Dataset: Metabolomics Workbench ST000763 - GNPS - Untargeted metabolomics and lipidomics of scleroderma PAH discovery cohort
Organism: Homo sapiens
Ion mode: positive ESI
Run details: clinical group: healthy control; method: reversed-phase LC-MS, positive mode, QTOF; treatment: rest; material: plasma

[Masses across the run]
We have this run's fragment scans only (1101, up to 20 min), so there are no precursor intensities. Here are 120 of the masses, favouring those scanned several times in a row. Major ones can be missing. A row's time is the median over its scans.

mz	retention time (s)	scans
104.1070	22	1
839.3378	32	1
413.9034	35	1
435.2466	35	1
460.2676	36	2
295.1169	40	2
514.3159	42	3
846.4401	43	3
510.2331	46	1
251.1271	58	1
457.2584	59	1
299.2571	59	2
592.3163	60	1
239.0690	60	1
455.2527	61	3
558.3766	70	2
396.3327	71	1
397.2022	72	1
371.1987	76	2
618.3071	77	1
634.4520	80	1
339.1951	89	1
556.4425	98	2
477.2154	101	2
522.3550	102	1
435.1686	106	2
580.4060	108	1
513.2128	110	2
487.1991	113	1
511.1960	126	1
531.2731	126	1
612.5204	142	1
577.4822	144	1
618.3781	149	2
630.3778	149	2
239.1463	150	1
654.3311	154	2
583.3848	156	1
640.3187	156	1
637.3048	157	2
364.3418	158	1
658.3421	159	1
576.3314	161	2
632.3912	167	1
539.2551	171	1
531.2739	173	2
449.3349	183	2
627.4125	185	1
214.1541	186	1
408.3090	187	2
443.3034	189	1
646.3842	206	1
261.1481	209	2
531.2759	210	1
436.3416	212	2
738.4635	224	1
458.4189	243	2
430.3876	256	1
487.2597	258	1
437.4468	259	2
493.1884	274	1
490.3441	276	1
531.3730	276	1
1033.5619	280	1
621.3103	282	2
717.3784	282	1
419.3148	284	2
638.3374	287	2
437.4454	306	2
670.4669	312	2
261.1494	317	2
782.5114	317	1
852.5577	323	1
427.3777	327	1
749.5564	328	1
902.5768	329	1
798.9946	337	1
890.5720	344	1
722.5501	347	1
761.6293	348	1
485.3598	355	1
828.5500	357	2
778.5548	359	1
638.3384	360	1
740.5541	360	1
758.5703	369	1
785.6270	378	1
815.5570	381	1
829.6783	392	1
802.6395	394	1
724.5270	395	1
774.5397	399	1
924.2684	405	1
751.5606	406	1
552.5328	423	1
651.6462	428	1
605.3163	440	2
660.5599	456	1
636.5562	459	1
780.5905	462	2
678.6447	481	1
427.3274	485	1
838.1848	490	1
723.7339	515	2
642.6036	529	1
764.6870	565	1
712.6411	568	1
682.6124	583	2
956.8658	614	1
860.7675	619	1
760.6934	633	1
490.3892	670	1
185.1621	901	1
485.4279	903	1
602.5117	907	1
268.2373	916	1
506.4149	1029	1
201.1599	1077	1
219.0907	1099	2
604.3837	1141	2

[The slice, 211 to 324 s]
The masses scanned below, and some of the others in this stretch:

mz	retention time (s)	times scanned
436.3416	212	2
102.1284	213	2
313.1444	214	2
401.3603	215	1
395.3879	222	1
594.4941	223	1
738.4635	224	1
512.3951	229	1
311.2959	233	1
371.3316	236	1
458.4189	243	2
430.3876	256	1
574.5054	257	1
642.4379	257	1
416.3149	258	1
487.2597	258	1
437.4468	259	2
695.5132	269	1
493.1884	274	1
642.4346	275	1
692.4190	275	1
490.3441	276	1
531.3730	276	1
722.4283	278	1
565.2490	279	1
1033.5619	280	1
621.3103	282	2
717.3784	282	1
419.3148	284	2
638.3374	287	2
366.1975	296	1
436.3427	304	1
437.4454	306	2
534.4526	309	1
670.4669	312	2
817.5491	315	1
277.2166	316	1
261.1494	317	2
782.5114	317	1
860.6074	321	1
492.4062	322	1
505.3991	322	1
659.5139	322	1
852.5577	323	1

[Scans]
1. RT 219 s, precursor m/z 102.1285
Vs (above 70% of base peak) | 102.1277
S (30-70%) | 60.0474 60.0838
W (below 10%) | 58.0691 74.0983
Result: Best ion formula, uncertain: C6H16N+.

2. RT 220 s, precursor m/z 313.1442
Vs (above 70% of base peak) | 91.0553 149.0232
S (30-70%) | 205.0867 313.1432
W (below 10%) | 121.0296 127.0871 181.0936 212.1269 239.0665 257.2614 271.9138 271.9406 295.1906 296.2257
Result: [M+H]+ of C19H20O4; probably Benzyl butyl phthalate, CCCCOC(=O)c1ccccc1C(=O)OCc1ccccc1 or a near isomer. Likely class: Benzene and substituted derivatives.
Chance of each structure for C19H20O4 [M+H]+: Benzyl butyl phthalate, CCCCOC(=O)c1ccccc1C(=O)OCc1ccccc1 (44%) | none of these (56%)

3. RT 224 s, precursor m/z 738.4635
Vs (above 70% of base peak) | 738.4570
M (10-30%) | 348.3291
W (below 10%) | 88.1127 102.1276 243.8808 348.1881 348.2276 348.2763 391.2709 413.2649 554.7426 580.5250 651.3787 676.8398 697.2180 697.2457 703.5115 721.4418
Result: Low-mass fragments fit 102.1276 C6H16N+, 88.1127 C5H14N+. No formula scored well. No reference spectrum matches.

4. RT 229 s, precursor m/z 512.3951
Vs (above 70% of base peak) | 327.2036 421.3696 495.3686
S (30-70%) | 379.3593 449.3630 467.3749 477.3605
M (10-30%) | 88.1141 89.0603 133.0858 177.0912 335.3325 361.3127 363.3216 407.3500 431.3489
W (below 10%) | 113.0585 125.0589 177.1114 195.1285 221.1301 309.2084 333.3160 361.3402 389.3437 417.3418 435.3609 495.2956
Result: Fragment formulas: 495.3686 C29H51O6+, 467.3749 C28H51O5+, 421.3696 C27H49O3+. Best ion formula, uncertain: C29H54NO6+.

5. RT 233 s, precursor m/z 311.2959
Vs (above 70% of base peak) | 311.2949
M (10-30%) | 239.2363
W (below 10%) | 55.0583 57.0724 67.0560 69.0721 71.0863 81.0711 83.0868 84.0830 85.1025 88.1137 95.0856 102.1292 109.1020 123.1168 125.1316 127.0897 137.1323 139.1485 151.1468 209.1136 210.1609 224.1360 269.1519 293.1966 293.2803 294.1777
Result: The ion is C20H39O2+.
Chance of each structure for C20H40O3 [M+H-H2O]+: 3-hydroxybutyl hexadecanoate, CCCCCCCCCCCCCCCC(=O)OCCC(C)O (7%) | 2-hydroxybutyl hexadecanoate, CCCCCCCCCCCCCCCC(=O)OCC(O)CC (5%) | none of these (88%)

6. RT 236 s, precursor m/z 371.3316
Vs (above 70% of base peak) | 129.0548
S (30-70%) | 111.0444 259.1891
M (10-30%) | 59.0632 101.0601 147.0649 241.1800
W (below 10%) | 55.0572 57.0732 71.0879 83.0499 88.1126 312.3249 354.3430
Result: Low-mass fragments fit 88.1126 C5H14N+, 83.0499 C5H7O+. No formula scored well. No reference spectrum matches.

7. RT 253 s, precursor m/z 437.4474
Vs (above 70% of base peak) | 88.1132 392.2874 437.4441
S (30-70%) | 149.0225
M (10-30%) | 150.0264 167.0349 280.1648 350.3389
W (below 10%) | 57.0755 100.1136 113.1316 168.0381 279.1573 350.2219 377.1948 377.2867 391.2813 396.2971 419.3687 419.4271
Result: Best ion formula, uncertain: C28H57N2O+. A better scan would help confirm this.

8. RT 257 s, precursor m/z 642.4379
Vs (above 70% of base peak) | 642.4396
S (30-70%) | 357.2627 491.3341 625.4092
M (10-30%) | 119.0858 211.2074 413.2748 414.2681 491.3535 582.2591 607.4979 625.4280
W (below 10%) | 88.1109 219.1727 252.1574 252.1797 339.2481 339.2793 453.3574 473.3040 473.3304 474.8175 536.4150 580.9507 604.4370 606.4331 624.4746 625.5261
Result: Losses from the precursor: NH3 to 625.4092. Low-mass fragments fit 119.0858 C9H11+. No formula scored well. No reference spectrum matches.

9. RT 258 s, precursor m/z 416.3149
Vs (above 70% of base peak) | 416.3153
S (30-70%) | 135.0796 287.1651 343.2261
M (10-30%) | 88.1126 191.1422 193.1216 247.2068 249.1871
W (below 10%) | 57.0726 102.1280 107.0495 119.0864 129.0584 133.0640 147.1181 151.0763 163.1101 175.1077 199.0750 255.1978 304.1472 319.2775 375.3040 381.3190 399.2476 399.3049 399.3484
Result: The ion is C26H42NO3+. Likely class: Benzene and substituted derivatives.

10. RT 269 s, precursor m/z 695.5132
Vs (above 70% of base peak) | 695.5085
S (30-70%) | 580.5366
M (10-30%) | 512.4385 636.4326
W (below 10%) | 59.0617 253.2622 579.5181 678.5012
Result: The ion is C37H73N2NaO6P+. A better scan would help confirm this.

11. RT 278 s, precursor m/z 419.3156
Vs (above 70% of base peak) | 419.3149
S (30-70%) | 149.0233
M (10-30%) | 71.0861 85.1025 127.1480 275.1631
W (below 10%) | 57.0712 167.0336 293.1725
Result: [M+H]+ of C26H42O4; probably Diisononyl phthalate, CC(C)CCCCCCOC(=O)c1ccccc1C(=O)OCCCCCCC(C)C or a near isomer. Likely class: Benzene and substituted derivatives.

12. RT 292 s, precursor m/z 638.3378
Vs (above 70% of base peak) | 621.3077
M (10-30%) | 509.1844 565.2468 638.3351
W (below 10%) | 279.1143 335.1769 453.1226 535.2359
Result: Assigned product ions: 621.3077 C33H51O7P2+, 565.2468 C29H43O7P2+, 509.1844 C25H35O7P2+, 453.1226 C21H27O7P2+. Best ion formula, uncertain: C33H54NO7P2+.
Chance of each structure for C33H50O7P2 [M+NH4]+: CC(C)(C)c1ccc(OP2OCC3(CO2)COP(=O)(Oc2ccc(C(C)(C)C)cc2C(C)(C)C)OC3)c(C(C)(C)C)c1 (39%) | none of these (61%)

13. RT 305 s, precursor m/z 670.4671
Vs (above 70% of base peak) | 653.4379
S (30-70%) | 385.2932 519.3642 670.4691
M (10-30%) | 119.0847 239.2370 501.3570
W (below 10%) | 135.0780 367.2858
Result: Losses from the precursor: NH3 to 653.4379. Best ion formula, uncertain: C40H64NO7+.

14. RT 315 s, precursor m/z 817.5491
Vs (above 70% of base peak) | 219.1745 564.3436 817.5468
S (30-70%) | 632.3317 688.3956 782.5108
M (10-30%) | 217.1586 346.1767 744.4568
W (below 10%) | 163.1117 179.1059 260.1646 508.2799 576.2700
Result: Losses from the precursor: H2O + NH3 to 782.5108. Likely formula C48H69N3O7 ([M+NH4]+, ion C48H73N4O7+). Likely class: Benzene and substituted derivatives.
Chance of each structure for C48H69N3O7 [M+NH4]+: CC(C)(C)c1cc(Cn2c(=O)n(Cc3cc(C(C)(C)C)c(O)c(C(C)(C)C)c3)c(=O)n(C(O)c3cc(C(C)(C)C)c(O)c(C(C)(C)C)c3)c2=O)cc(C(C)(C)C)c1O (in silico) (12%) | CC(C)(C)c1cc(Cn2c(=O)n(Cc3cc(C(C)(C)C)c(O)c(C(C)(C)C)c3)c(=O)n(Cc3cc(C(C)(C)C)c(O)c(C(C)(C)CO)c3)c2=O)cc(C(C)(C)C)c1O (in silico) (4%) | none of these (84%)

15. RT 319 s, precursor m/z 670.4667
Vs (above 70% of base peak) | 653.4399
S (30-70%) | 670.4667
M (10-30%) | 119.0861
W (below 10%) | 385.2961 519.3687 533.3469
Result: Losses from the precursor: NH3 to 653.4399. Likely formula C40H60O7 ([M+NH4]+, ion C40H64NO7+).

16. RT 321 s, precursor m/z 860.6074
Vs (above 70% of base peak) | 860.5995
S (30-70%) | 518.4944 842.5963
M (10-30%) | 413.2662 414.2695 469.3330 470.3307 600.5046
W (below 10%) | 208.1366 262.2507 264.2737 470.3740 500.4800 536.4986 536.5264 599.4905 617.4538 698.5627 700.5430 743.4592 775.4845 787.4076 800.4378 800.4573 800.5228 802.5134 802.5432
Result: Losses from the precursor: H2O to 842.5963, C12H20O10 to 536.4986. No formula scored well. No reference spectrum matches.

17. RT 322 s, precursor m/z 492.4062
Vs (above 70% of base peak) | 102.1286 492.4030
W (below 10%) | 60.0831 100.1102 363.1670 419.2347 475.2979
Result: Low-mass fragments fit 102.1286 C6H16N+. Ranked ion formulas (unconfirmed): C30H54NO4+, score 0.35. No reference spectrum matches.

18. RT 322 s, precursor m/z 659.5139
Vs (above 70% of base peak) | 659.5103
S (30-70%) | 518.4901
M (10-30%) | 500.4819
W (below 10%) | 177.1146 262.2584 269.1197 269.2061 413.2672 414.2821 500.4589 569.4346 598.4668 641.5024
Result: Losses from the precursor: H2O to 641.5024. Tentatively the lipid PE-Cer 34:2;O2 (C36H71N2O6P, [M+H]+).

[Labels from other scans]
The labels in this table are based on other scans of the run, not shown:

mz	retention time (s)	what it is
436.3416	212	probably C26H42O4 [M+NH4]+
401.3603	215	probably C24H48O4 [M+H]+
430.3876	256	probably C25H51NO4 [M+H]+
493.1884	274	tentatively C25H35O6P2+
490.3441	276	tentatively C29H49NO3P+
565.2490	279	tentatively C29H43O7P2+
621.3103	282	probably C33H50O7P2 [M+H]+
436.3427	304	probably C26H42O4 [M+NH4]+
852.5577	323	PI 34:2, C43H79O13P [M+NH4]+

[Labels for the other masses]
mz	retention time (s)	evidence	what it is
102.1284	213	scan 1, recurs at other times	tentatively C6H16N+ (perhaps background, or a peak's tail)
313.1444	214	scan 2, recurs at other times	likely Benzyl butyl phthalate or an isomer, C19H20O4 [M+H]+, usually a lab contaminant (perhaps background, or a peak's tail)
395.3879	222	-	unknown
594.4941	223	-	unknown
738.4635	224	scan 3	unknown
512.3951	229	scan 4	tentatively C29H54NO6+
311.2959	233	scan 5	C20H39O2+
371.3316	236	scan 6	unknown
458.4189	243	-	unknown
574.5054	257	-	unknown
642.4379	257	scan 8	unknown
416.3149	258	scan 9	C26H42NO3+
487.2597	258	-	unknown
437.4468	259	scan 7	tentatively C28H57N2O+
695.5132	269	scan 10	probably C37H73N2NaO6P+
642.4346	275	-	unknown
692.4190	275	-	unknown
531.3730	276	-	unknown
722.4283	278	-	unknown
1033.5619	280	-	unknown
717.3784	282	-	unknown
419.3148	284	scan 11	likely Diisononyl phthalate or an isomer, C26H42O4 [M+H]+, usually a lab contaminant
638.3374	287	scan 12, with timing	probably [M+NH4]+ of the molecule that gives 621.3103 (C33H50O7P2)
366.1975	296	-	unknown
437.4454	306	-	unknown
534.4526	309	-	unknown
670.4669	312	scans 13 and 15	probably C40H60O7 [M+NH4]+
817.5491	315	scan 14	probably C48H69N3O7 [M+NH4]+
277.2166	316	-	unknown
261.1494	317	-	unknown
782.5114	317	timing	probably [M+H-H2O]+ of the molecule that gives 817.5491 (C48H69N3O7)
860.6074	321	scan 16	unknown
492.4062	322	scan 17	unknown
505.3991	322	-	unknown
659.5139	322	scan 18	tentatively PE-Cer 34:2;O2, C36H71N2O6P [M+H]+

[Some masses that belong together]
- At 282 s, 2 masses probably come from one molecule, C33H50O7P2: 621.3103 [M+H]+ and 638.3374 [M+NH4]+.
- At 315 s, 2 masses probably come from one molecule, C48H69N3O7: 817.5491 [M+NH4]+ and 782.5114 [M+H-H2O]+.